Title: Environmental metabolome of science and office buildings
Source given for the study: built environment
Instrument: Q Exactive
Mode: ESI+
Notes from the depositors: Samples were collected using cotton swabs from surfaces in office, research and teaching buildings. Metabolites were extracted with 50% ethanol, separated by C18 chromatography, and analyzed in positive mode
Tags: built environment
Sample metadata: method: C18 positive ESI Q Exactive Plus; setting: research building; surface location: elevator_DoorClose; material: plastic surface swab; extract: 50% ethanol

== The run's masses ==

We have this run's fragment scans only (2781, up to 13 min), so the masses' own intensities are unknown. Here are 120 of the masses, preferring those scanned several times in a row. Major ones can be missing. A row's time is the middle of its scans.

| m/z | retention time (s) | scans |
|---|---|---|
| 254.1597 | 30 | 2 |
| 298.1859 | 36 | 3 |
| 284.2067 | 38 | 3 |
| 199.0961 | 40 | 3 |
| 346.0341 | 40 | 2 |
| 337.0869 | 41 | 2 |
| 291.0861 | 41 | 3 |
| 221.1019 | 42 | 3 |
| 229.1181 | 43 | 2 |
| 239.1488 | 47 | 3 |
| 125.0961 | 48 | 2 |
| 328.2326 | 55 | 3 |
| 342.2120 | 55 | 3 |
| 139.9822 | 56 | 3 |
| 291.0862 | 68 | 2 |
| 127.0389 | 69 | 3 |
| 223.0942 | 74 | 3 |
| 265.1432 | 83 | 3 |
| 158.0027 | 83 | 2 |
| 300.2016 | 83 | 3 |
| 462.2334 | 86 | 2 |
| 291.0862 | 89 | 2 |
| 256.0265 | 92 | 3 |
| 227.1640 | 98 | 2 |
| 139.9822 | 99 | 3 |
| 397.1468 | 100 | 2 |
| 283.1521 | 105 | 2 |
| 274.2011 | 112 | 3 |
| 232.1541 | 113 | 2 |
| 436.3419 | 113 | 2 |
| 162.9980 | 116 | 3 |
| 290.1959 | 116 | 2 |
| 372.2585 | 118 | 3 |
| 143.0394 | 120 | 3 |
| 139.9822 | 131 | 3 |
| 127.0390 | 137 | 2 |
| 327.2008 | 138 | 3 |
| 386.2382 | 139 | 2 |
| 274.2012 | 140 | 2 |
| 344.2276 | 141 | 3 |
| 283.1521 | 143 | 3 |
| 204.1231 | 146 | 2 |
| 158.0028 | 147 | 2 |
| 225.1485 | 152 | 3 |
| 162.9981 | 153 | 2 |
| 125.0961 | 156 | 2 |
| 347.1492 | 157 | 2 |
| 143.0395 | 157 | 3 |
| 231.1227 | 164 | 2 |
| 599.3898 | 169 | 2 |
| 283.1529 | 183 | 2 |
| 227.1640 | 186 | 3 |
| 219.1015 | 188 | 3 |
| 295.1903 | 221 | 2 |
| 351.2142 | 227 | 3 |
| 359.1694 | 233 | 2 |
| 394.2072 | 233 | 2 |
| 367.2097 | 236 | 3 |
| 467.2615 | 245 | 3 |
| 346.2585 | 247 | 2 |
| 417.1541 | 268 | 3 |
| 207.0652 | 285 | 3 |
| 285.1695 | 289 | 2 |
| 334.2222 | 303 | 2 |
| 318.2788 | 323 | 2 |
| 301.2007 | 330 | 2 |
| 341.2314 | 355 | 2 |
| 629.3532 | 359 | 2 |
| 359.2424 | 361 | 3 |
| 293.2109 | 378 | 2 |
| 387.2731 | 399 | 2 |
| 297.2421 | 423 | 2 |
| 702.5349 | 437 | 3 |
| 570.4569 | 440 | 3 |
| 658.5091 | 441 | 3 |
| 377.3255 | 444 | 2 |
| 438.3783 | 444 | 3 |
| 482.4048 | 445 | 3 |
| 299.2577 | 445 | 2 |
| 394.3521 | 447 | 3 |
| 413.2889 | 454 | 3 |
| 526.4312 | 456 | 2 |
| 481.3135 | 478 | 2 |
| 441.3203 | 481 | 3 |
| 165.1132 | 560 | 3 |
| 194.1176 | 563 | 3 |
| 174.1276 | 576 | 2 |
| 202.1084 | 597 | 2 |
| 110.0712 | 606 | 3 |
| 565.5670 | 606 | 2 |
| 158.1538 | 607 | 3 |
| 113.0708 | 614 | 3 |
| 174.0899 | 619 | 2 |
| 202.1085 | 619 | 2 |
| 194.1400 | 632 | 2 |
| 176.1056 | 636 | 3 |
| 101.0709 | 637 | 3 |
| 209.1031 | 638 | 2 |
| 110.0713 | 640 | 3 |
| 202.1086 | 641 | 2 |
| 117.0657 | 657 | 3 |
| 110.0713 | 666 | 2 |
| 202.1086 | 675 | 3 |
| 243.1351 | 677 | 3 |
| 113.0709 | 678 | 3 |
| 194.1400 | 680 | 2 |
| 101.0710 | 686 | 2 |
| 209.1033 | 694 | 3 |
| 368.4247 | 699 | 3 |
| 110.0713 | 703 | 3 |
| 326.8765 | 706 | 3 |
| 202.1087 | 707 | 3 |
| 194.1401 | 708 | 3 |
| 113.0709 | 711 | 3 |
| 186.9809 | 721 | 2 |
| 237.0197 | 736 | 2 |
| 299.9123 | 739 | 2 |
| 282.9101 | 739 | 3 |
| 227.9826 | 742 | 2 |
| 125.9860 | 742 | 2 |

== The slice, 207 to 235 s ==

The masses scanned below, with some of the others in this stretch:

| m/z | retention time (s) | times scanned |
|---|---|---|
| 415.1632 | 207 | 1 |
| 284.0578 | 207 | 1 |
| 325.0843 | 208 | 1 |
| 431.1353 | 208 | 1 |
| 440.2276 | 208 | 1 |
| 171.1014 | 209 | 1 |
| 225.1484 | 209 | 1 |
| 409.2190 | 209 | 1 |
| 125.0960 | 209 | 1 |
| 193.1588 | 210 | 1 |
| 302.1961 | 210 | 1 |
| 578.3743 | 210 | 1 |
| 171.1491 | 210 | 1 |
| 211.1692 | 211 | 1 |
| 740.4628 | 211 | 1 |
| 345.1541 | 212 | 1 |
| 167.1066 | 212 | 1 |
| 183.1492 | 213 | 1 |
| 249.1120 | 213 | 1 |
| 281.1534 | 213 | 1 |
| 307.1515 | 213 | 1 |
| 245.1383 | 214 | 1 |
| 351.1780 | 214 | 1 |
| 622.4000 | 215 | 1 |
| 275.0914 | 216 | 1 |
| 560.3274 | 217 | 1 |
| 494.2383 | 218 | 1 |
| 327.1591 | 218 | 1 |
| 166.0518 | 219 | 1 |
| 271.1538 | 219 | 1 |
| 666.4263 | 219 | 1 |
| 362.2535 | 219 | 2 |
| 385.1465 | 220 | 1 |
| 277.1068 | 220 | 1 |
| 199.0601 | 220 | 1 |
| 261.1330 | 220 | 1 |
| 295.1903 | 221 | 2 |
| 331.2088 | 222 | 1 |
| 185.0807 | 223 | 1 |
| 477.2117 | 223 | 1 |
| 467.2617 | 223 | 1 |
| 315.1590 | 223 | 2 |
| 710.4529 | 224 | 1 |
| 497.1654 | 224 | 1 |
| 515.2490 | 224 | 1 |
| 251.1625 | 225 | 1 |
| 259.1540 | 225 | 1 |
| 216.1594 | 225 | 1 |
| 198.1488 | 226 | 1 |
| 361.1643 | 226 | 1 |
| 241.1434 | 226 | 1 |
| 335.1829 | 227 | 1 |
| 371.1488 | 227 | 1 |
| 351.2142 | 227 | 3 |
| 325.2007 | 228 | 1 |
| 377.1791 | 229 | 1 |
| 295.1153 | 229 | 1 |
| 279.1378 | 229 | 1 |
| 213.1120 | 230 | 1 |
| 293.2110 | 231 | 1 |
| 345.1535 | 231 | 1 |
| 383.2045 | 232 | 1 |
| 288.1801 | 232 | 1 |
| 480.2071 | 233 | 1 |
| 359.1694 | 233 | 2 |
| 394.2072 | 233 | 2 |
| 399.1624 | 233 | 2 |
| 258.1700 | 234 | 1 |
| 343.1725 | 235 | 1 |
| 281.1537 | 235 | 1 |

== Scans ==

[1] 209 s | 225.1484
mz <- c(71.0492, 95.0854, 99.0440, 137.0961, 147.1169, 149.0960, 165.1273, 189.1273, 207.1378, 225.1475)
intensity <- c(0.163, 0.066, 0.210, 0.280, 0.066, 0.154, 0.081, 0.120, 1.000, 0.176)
Likely formula C13H20O3 ([M+H]+, ion C13H21O3+).
Peak formulas, by exact mass: 71.0492 = C4H7O+; 95.0854 = C7H11+; 99.0440 = C5H7O2+; 137.0961 = C9H13O+ (C4H8O2 lost); 147.1169 = C11H15+ (C2H6O3 lost); 149.0960 = C10H13O+ (C3H8O2 lost); 165.1273 = C11H17O+ (C2H4O2 lost); 189.1273 = C13H17O+ (2 H2O lost); 207.1378 = C13H19O2+ (H2O lost); 225.1475 = precursor

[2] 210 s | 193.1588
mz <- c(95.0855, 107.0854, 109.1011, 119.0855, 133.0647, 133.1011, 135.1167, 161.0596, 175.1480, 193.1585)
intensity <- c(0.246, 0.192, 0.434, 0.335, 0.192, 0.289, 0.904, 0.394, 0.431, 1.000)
The ion is C13H21O+.
Peak formulas, by exact mass: 95.0855 = C7H11+ (C6H10O lost); 107.0854 = C8H11+ (C5H10O lost); 109.1011 = C8H13+ (C5H8O lost); 119.0855 = C9H11+ (C4H10O lost); 133.1011 = C10H13+ (C3H8O lost); 135.1167 = C10H15+ (C3H6O lost); 175.1480 = C13H19+ (H2O lost); 193.1585 = precursor

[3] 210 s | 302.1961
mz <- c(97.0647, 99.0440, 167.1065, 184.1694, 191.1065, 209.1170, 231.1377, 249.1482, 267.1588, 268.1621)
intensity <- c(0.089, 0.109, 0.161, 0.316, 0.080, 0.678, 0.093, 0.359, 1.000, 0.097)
The ion is C15H28NO5+.
Peak formulas, by exact mass: 97.0647 = C6H9O+; 99.0440 = C5H7O2+; 167.1065 = C10H15O2+; 184.1694 = C11H22NO+; 191.1065 = C12H15O2+; 209.1170 = C12H17O3+; 231.1377 = C15H19O2+; 249.1482 = C15H21O3+ (2 H2O + NH3 lost); 267.1588 = C15H23O4+ (H2O + NH3 lost)

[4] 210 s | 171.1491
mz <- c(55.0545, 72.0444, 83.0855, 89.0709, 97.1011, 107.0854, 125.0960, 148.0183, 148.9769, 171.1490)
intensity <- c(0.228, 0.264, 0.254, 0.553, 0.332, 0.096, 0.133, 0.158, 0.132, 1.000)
Likely formula C9H18N2O ([M+H]+, ion C9H19N2O+).
Peak formulas, by exact mass: 55.0545 = C4H7+; 72.0444 = C3H6NO+ (C6H13N lost); 83.0855 = C6H11+ (C3H8N2O lost); 89.0709 = C3H9N2O+ (C6H10 lost); 97.1011 = C7H13+ (C2H6N2O lost); 107.0854 = C8H11+; 125.0960 = C8H13O+ (CH6N2 lost); 171.1490 = precursor

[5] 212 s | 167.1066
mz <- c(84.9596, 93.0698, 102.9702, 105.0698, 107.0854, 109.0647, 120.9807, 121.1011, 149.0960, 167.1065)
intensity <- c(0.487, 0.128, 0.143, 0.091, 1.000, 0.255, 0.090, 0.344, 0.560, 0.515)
The ion is C10H15O2+.
Peak formulas, by exact mass: 93.0698 = C7H9+ (C3H6O2 lost); 105.0698 = C8H9+ (C2H6O2 lost); 107.0854 = C8H11+ (C2H4O2 lost); 109.0647 = C7H9O+ (C3H6O lost); 121.1011 = C9H13+ (CH2O2 lost); 149.0960 = C10H13O+ (H2O lost); 167.1065 = precursor

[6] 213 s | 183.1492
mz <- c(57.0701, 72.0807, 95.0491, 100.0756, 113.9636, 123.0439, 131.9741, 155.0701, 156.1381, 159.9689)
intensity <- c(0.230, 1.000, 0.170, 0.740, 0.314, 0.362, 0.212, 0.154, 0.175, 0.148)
The ion is C10H19N2O+.
Peak formulas, by exact mass: 57.0701 = C4H9+; 72.0807 = C4H10N+; 95.0491 = C6H7O+ (C4H12N2 lost); 100.0756 = C5H10NO+ (C5H9N lost); 156.1381 = C9H18NO+ (HCN lost)

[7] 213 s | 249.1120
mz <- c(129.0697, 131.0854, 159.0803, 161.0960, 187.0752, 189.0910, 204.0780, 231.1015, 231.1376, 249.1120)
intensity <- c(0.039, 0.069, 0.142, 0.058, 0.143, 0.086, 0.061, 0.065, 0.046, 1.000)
The ion is C14H17O4+.
Peak formulas, by exact mass: 129.0697 = C10H9+; 131.0854 = C10H11+; 159.0803 = C11H11O+ (C3H6O3 lost); 161.0960 = C11H13O+ (C3H4O3 lost); 187.0752 = C12H11O2+ (C2H6O2 lost); 189.0910 = C12H13O2+ (C2H4O2 lost); 204.0780 = C12H12O3+•; 231.1015 = C14H15O3+ (H2O lost); 249.1120 = precursor

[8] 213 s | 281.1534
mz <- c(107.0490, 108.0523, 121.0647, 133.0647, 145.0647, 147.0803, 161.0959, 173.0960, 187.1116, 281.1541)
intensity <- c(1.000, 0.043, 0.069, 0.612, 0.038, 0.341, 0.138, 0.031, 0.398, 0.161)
The ion is C19H21O2+.
Peak formulas, by exact mass: 107.0490 = C7H7O+; 121.0647 = C8H9O+; 133.0647 = C9H9O+; 147.0803 = C10H11O+; 161.0959 = C11H13O+; 187.1116 = C13H15O+ (C6H6O lost); 281.1541 = precursor

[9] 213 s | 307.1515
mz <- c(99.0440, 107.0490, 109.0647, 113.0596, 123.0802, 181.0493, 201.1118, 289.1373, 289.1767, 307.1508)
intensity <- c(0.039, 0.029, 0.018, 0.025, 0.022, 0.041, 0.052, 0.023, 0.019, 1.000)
Likely formula C15H24O5 ([M+Na]+, ion C15H24NaO5+).
Peak formulas, by exact mass: 99.0440 = C5H7O2+; 107.0490 = C7H7O+; 109.0647 = C7H9O+; 113.0596 = C6H9O2+; 123.0802 = C8H11O+; 181.0493 = C9H9O4+; 201.1118 = C10H17O4+; 307.1508 = precursor

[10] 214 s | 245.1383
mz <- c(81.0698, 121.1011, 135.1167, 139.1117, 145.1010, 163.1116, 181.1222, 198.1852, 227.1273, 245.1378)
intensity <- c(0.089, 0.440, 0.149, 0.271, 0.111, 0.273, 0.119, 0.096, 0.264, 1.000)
Likely formula C12H20O5 ([M+H]+, ion C12H21O5+).
Candidates for C12H20O5 [M+H]+, with the chance of each: 0.09 Pandangolide 1a, CC1CCCCCC(O)C(=O)C(O)CC(=O)O1; 0.05 6-[5-(carboxymethyl)oxolan-2-yl]hexanoic acid, O=C(O)CCCCCC1CCC(CC(=O)O)O1; 0.03 O=C(O)CCCCCCCC1OC(=O)CC1O; 0.83 something else
Peak formulas, by exact mass: 81.0698 = C6H9+; 121.1011 = C9H13+; 135.1167 = C10H15+; 139.1117 = C9H15O+; 145.1010 = C11H13+; 163.1116 = C11H15O+; 181.1222 = C11H17O2+ (CH2O2 + H2O lost); 227.1273 = C12H19O4+ (H2O lost); 245.1378 = precursor

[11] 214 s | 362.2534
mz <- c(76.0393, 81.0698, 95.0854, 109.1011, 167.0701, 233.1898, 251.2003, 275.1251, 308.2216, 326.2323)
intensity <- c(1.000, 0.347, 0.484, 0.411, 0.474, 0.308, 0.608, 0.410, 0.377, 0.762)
Likely formula C18H35NO6 ([M+H]+, ion C18H36NO6+).
Candidates for C18H35NO6 [M+H]+, with the chance of each: 0.16 O=C(O)CNC(=O)CCCCCCCC(O)C(O)CCCCCCO (in silico); 0.84 something else
Peak formulas, by exact mass: 76.0393 = C2H6NO2+; 81.0698 = C6H9+; 95.0854 = C7H11+; 109.1011 = C8H13+; 167.0701 = C9H11O3+; 233.1898 = C16H25O+; 251.2003 = C16H27O2+; 308.2216 = C18H30NO3+ (3 H2O lost); 326.2323 = C18H32NO4+ (2 H2O lost)

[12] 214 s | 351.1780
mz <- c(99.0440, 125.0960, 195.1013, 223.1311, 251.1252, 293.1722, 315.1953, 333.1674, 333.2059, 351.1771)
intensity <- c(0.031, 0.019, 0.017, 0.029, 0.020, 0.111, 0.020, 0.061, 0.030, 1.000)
Likely formula C17H28O6 ([M+Na]+, ion C17H28NaO6+).
Peak formulas, by exact mass: 99.0440 = C5H7O2+; 125.0960 = C8H13O+; 195.1013 = C11H15O3+; 223.1311 = C11H20NaO3+; 251.1252 = C12H20NaO4+; 293.1722 = C15H26NaO4+ (C2H2O2 lost); 333.1674 = C17H26NaO5+ (H2O lost); 351.1771 = precursor

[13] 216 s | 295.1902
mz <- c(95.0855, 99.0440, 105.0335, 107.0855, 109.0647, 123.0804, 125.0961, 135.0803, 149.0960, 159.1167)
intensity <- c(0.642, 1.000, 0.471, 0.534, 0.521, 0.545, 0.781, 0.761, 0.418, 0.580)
Likely formula C17H26O4 ([M+H]+, ion C17H27O4+).
Peak formulas, by exact mass: 95.0855 = C7H11+; 99.0440 = C5H7O2+; 105.0335 = C7H5O+; 107.0855 = C8H11+; 109.0647 = C7H9O+; 123.0804 = C8H11O+; 125.0961 = C8H13O+; 135.0803 = C9H11O+; 149.0960 = C10H13O+; 159.1167 = C12H15+

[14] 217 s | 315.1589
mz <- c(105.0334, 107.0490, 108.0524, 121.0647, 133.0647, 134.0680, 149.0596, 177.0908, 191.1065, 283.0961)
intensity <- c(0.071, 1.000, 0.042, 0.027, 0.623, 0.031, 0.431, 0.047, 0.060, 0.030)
Tentative: Platyphyllonol (C19H22O4, [M+H]+), O=C(CCc1ccc(O)cc1)CC(O)CCc1ccc(O)cc1, or a close isomer. Could also be 1-(3,4-dihydroxyphenyl)-7-(4-hydroxyphenyl)heptan-3-one (O=C(CCCCc1ccc(O)cc1)CCc1ccc(O)c(O)c1).
Peak formulas, by exact mass: 107.0490 = C7H7O+; 121.0647 = C8H9O+; 133.0647 = C9H9O+

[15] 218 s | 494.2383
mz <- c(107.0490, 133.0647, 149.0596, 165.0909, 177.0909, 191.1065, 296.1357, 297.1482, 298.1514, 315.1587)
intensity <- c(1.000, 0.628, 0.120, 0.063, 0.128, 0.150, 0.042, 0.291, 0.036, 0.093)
[M+NH4]+ of 1,7-bis(4-hydroxyphenyl)-5-[(2R,3R,4S,5S,6R)-3,4,5-trihydroxy-6-(hydroxymethyl)oxan-2-yl]oxyheptan-3-one (C25H32O9); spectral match. c1cc(CCC(CC(=O)CCc2ccc(O)cc2)OC2OC(CO)C(O)C(O)C2O)ccc1O No standard was run, so an isomer is possible.
Peak formulas, by exact mass: 107.0490 = C7H7O+; 133.0647 = C9H9O+; 149.0596 = C9H9O2+; 165.0909 = C10H13O2+; 177.0909 = C11H13O2+; 191.1065 = C12H15O2+; 297.1482 = C19H21O3+; 315.1587 = C19H23O4+

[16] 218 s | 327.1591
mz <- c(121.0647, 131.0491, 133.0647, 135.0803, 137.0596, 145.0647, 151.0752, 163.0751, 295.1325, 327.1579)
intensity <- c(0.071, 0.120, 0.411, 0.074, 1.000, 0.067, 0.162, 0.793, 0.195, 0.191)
The ion is C20H23O4+.
Peak formulas, by exact mass: 121.0647 = C8H9O+; 131.0491 = C9H7O+; 133.0647 = C9H9O+; 135.0803 = C9H11O+; 137.0596 = C8H9O2+; 145.0647 = C10H9O+; 151.0752 = C9H11O2+; 163.0751 = C10H11O2+; 295.1325 = C19H19O3+ (CH4O lost); 327.1579 = precursor

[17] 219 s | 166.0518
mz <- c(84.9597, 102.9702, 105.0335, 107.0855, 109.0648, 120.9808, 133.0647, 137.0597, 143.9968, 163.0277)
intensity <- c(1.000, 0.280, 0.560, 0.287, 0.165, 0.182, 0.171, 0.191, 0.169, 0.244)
Reads as calcium adduct ion (CaC5H13NONa+).

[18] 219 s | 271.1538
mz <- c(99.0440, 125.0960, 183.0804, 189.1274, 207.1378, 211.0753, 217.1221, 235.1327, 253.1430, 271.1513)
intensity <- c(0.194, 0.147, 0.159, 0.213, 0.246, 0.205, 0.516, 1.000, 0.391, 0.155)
The ion is C14H23O5+.
Peak formulas, by exact mass: 99.0440 = C5H7O2+; 125.0960 = C8H13O+; 183.0804 = C13H11O+; 189.1274 = C13H17O+; 207.1378 = C13H19O2+ (CH2O2 + H2O lost); 217.1221 = C14H17O2+ (3 H2O lost); 235.1327 = C14H19O3+ (2 H2O lost); 253.1430 = C14H21O4+ (H2O lost); 271.1513 = precursor

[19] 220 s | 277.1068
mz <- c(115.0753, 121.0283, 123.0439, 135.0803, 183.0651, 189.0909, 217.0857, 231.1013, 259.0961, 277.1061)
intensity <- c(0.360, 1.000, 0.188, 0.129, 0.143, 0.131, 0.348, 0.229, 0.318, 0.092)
Likely formula C15H16O5 ([M+H]+, ion C15H17O5+).
Peak formulas, by exact mass: 115.0753 = C6H11O2+; 121.0283 = C7H5O2+; 123.0439 = C7H7O2+; 135.0803 = C9H11O+; 183.0651 = C9H11O4+ (C6H6O lost); 189.0909 = C12H13O2+ (C3H4O3 lost); 217.0857 = C13H13O3+ (C2H4O2 lost); 231.1013 = C14H15O3+ (CH2O2 lost); 259.0961 = C15H15O4+ (H2O lost); 277.1061 = precursor

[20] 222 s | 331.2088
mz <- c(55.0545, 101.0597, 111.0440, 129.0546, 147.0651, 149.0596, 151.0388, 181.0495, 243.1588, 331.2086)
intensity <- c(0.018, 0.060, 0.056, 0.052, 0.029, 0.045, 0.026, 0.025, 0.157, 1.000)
Likely formula C15H32O6 ([M+Na]+, ion C15H32NaO6+). Another ion of the same compound would help confirm this.
Peak formulas, by exact mass: 55.0545 = C4H7+; 101.0597 = C5H9O2+; 111.0440 = C6H7O2+; 129.0546 = C6H9O3+; 147.0651 = C6H11O4+; 243.1588 = C13H23O4+; 331.2086 = precursor

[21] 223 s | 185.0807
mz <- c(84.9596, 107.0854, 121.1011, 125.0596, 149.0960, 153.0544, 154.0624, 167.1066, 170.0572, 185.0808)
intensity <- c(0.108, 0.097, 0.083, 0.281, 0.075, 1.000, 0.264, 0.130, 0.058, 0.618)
[M+H]+ of C9H12O4. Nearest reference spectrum 3,4,5-Trimethoxyphenol, COc1cc(O)cc(OC)c1OC; the fit is partial, so an isomer is as likely.
Peak formulas, by exact mass: 125.0596 = C7H9O2+ (C2H4O2 lost); 153.0544 = C8H9O3+ (CH4O lost); 154.0624 = C8H10O3+•; 185.0808 = precursor

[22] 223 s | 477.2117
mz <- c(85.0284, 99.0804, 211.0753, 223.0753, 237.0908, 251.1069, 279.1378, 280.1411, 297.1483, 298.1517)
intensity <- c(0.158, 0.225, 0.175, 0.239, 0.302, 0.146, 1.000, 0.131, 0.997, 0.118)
Likely formula C25H32O9 ([M+H]+, ion C25H33O9+).
Peak formulas, by exact mass: 85.0284 = C4H5O2+; 99.0804 = C6H11O+; 211.0753 = C14H11O2+; 223.0753 = C15H11O2+; 237.0908 = C16H13O2+; 251.1069 = C17H15O2+; 279.1378 = C19H19O2+; 297.1483 = C19H21O3+

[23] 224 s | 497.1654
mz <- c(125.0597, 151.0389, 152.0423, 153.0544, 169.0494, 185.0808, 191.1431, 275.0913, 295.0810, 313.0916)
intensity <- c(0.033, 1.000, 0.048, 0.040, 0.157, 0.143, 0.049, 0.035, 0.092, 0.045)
The ion is C23H29O12+. Likely class: Tannins.
Peak formulas, by exact mass: 151.0389 = C8H7O3+; 169.0494 = C8H9O4+; 185.0808 = C9H13O4+; 191.1431 = C13H19O+; 295.0810 = C14H15O7+; 313.0916 = C14H17O8+

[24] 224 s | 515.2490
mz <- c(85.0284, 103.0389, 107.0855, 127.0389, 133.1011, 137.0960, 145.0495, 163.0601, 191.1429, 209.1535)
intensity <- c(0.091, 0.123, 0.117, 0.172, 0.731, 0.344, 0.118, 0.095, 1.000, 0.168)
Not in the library, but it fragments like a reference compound (CC1=C(C=CC(C)OC2OC(CO)C(O)C(O)C2OC2OCC(O)(CO)C2O)C(C)(C)CC(=O)C1) offset by +12.0000 = +C. (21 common, 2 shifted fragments) Formula C25H38O11, [M+H]+. Treat the relationship as a lead only.
Peak formulas, by exact mass: 85.0284 = C4H5O2+; 107.0855 = C8H11+; 133.1011 = C10H13+; 137.0960 = C9H13O+; 145.0495 = C6H9O4+; 191.1429 = C13H19O+; 209.1535 = C13H21O2+

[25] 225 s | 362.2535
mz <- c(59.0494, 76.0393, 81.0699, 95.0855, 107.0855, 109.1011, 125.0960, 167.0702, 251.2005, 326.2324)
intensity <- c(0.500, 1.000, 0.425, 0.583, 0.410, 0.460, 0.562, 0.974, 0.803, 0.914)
Likely formula C18H35NO6 ([M+H]+, ion C18H36NO6+).
Candidates for C18H35NO6 [M+H]+, with the chance of each: 0.18 O=C(O)CNC(=O)CCCCCCCC(O)C(O)CCCCCCO (in silico); 0.82 something else
Peak formulas, by exact mass: 59.0494 = C3H7O+; 76.0393 = C2H6NO2+; 81.0699 = C6H9+; 95.0855 = C7H11+; 107.0855 = C8H11+; 109.1011 = C8H13+; 125.0960 = C8H13O+; 167.0702 = C9H11O3+; 251.2005 = C16H27O2+; 326.2324 = C18H32NO4+ (2 H2O lost)

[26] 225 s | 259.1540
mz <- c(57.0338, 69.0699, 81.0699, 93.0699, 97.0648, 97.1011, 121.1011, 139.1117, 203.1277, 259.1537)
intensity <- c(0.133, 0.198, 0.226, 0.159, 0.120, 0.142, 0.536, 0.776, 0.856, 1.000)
Best ion formula, uncertain: C13H23O5+.
Peak formulas, by exact mass: 57.0338 = C3H5O+; 69.0699 = C5H9+; 81.0699 = C6H9+; 93.0699 = C7H9+; 97.0648 = C6H9O+; 97.1011 = C7H13+; 121.1011 = C9H13+; 139.1117 = C9H15O+; 203.1277 = C10H19O4+ (C3H4O lost); 259.1537 = precursor

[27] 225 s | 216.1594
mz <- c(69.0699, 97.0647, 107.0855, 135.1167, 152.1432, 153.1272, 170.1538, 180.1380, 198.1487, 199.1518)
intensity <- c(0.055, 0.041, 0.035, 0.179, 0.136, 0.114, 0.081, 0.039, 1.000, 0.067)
Likely formula C11H21NO3 ([M+H]+, ion C11H22NO3+).
Candidates for C11H21NO3 [M+H]+, with the chance of each: 0.19 11-amino-11-oxoundecanoic acid, NC(=O)CCCCCCCCCC(=O)O (in silico); 0.03 11-amino-2-oxoundecanoic acid, NCCCCCCCCCC(=O)C(=O)O; 0.78 something else
Peak formulas, by exact mass: 69.0699 = C5H9+; 97.0647 = C6H9O+; 135.1167 = C10H15+; 152.1432 = C10H18N+ (CH2O2 + H2O lost); 153.1272 = C10H17O+ (CH5NO2 lost); 170.1538 = C10H20NO+ (CH2O2 lost); 198.1487 = C11H20NO2+ (H2O lost)

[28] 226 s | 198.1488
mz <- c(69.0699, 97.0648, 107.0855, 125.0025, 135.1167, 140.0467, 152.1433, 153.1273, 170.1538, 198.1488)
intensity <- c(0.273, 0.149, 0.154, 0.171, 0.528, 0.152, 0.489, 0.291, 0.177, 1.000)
Elutes with scan 27, and the two masses fit one molecule, C11H21NO3, as [M+H]+ there and [M+H-H2O]+ here. The ion is then C11H20NO2+.
Peak formulas, by exact mass: 69.0699 = C5H9+; 97.0648 = C6H9O+; 107.0855 = C8H11+ (C3H9NO2 lost); 135.1167 = C10H15+ (CH5NO2 lost); 152.1433 = C10H18N+ (CH2O2 lost); 153.1273 = C10H17O+ (CH3NO lost); 170.1538 = C10H20NO+ (CO lost); 198.1488 = precursor

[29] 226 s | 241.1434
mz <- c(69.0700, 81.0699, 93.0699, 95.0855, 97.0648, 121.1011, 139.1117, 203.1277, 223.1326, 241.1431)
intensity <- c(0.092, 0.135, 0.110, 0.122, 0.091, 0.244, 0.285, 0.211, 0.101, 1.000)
The ion is C13H21O4+.
Peak formulas, by exact mass: 69.0700 = C5H9+; 81.0699 = C6H9+; 93.0699 = C7H9+; 95.0855 = C7H11+; 97.0648 = C6H9O+; 121.1011 = C9H13+; 139.1117 = C9H15O+; 203.1277 = C10H19O4+ (C3H2 lost); 223.1326 = C13H19O3+ (H2O lost); 241.1431 = precursor

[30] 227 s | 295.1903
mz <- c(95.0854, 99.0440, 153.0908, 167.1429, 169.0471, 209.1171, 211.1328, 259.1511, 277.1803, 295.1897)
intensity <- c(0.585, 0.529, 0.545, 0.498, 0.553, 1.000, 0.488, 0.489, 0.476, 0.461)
The ion is C17H27O4+.
Peak formulas, by exact mass: 95.0854 = C7H11+; 99.0440 = C5H7O2+; 153.0908 = C9H13O2+; 167.1429 = C11H19O+; 209.1171 = C12H17O3+ (C5H10O lost); 211.1328 = C12H19O3+ (C5H8O lost); 277.1803 = C17H25O3+ (H2O lost); 295.1897 = precursor

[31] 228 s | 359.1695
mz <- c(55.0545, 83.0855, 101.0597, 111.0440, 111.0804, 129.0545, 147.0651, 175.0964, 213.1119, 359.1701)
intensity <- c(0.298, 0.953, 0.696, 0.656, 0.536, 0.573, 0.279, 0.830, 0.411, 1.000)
Best ion formula, uncertain: C17H27O8+.
Peak formulas, by exact mass: 55.0545 = C4H7+; 83.0855 = C6H11+; 101.0597 = C5H9O2+; 111.0440 = C6H7O2+; 111.0804 = C7H11O+; 129.0545 = C6H9O3+; 147.0651 = C6H11O4+; 175.0964 = C8H15O4+; 213.1119 = C11H17O4+; 359.1701 = precursor

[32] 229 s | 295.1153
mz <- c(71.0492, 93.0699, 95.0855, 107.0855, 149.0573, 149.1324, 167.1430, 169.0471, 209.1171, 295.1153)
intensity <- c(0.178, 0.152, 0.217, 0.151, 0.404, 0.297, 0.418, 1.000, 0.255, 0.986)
Best ion formula, uncertain: C13H20NaO6+.
Peak formulas, by exact mass: 71.0492 = C4H7O+; 93.0699 = C7H9+; 95.0855 = C7H11+; 107.0855 = C8H11+; 149.0573 = C7H10NaO2+; 149.1324 = C11H17+; 167.1430 = C11H19O+; 169.0471 = C6H10NaO4+; 209.1171 = C12H17O3+ (CH3NaO3 lost); 295.1153 = precursor

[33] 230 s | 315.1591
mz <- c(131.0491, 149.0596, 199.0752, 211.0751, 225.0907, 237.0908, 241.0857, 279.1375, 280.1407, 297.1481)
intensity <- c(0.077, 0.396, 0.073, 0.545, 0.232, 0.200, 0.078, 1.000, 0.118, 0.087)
The ion is C19H23O4+.
Peak formulas, by exact mass: 131.0491 = C9H7O+; 149.0596 = C9H9O2+; 199.0752 = C13H11O2+; 211.0751 = C14H11O2+; 225.0907 = C15H13O2+ (C4H10O2 lost); 237.0908 = C16H13O2+; 241.0857 = C15H13O3+ (C4H10O lost); 279.1375 = C19H19O2+ (2 H2O lost); 297.1481 = C19H21O3+ (H2O lost)

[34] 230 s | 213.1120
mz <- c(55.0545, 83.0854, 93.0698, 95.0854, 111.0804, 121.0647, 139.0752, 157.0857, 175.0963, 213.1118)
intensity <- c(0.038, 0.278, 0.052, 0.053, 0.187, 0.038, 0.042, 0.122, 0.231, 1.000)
The ion is C11H17O4+.
Peak formulas, by exact mass: 55.0545 = C4H7+; 83.0854 = C6H11+; 93.0698 = C7H9+; 95.0854 = C7H11+; 111.0804 = C7H11O+; 121.0647 = C8H9O+ (C3H8O3 lost); 139.0752 = C8H11O2+ (C3H6O2 lost); 157.0857 = C8H13O3+ (C3H4O lost); 175.0963 = C8H15O4+ (C3H2 lost); 213.1118 = precursor

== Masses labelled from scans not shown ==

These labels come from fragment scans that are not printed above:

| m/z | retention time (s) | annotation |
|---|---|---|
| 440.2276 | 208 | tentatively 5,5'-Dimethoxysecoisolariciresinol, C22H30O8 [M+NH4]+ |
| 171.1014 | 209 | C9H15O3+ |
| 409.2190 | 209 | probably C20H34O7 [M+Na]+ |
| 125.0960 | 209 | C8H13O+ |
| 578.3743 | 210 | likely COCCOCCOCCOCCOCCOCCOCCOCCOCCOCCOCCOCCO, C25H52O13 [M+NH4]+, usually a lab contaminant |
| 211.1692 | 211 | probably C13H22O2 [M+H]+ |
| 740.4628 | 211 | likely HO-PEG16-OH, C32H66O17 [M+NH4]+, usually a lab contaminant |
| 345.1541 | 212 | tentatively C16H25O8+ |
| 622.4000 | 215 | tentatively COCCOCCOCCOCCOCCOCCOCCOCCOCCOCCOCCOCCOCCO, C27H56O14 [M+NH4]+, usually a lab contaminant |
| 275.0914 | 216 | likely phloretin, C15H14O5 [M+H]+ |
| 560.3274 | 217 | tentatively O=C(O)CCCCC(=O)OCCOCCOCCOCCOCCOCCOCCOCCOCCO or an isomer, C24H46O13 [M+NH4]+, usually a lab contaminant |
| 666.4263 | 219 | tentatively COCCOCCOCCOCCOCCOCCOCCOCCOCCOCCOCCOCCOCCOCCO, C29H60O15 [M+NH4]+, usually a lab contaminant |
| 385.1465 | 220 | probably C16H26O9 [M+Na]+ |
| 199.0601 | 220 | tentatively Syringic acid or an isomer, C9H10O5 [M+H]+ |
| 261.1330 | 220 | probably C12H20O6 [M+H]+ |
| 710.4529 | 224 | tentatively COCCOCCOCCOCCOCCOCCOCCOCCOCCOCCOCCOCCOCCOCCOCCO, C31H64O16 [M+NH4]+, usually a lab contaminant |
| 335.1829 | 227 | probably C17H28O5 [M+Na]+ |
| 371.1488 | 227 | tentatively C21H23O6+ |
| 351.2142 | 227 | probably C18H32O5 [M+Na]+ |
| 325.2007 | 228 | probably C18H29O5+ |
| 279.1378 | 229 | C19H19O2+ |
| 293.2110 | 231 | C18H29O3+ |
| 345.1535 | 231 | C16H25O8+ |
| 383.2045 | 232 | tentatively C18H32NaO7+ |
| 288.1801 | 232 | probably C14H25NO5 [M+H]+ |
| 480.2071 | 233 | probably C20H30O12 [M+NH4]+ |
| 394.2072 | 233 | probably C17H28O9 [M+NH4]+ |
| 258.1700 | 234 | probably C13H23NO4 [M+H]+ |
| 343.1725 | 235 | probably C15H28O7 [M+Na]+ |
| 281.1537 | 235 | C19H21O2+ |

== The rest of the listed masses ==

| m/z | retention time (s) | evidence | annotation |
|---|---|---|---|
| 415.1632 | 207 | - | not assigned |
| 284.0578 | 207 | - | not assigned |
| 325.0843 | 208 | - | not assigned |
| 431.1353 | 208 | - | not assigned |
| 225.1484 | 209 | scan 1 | probably C13H20O3 [M+H]+ |
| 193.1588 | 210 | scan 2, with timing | probably [M+H-H2O]+ of the molecule that gives 211.1692 (C13H22O2) |
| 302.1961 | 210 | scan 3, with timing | probably [M+NH4]+ of the molecule that gives 307.1515 (C15H24O5) |
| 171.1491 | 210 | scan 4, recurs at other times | probably C9H18N2O [M+H]+ (perhaps background, or a peak's tail) |
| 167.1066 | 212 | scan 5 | C10H15O2+ |
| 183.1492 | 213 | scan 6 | C10H19N2O+ |
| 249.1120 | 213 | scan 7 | C14H17O4+ |
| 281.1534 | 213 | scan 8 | C19H21O2+ |
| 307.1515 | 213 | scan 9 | probably C15H24O5 [M+Na]+ |
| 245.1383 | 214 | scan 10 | probably C12H20O5 [M+H]+ |
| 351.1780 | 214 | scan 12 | probably C17H28O6 [M+Na]+ |
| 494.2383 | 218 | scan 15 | putatively 1,7-bis(4-hydroxyphenyl)-5-[(2R,3R,4S,5S,6R)-3,4,5-trihydroxy-6-(hydroxymethyl)oxan-2-yl]oxyheptan-3-one or an isomer, C25H32O9 [M+NH4]+ |
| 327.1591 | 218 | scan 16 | C20H23O4+ |
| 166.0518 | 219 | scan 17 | probably a calcium adduct ion |
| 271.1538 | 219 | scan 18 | C14H23O5+ |
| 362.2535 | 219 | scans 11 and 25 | probably C18H35NO6 [M+H]+ |
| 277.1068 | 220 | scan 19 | probably C15H16O5 [M+H]+ |
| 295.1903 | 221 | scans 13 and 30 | probably C17H26O4 [M+H]+ |
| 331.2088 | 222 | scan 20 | probably C15H32O6 [M+Na]+ |
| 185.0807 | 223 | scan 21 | tentatively 3,4,5-Trimethoxyphenol or an isomer, C9H12O4 [M+H]+ |
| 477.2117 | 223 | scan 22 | probably C25H32O9 [M+H]+ |
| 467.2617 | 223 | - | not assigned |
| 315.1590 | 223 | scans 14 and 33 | tentatively Platyphyllonol or an isomer, C19H22O4 [M+H]+ |
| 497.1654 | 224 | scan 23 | C23H29O12+ |
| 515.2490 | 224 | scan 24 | probably C25H38O11 [M+H]+ |
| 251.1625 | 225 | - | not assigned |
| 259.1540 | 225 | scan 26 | tentatively C13H23O5+ |
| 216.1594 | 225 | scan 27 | probably C11H21NO3 [M+H]+ |
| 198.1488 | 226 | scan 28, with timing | probably [M+H-H2O]+ of the molecule that gives 216.1594 (C11H21NO3) |
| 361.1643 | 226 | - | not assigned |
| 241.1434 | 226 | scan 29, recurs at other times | C13H21O4+ (perhaps background, or a peak's tail) |
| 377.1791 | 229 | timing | probably [M+H]+ of the molecule that gives 394.2072 (C17H28O9) |
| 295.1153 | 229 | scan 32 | tentatively C13H20NaO6+ |
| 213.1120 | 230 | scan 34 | C11H17O4+ |
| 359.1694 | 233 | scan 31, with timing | probably [M+H-H2O]+ of the molecule that gives 394.2072 (C17H28O9) |
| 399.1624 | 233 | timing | probably [M+Na]+ of the molecule that gives 394.2072 (C17H28O9) |

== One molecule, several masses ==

- At 211 s, 2 masses probably come from one molecule, C13H22O2: 211.1692 [M+H]+ and 193.1588 [M+H-H2O]+.
- At 213 s, 2 masses probably come from one molecule, C15H24O5: 307.1515 [M+Na]+ and 302.1961 [M+NH4]+.
- At 225 s, 2 masses probably come from one molecule, C11H21NO3: 216.1594 [M+H]+ and 198.1488 [M+H-H2O]+.
- At 233 s, 4 masses probably come from one molecule, C17H28O9: 394.2072 [M+NH4]+, 377.1791 [M+H]+, 399.1624 [M+Na]+ and 359.1694 [M+H-H2O]+.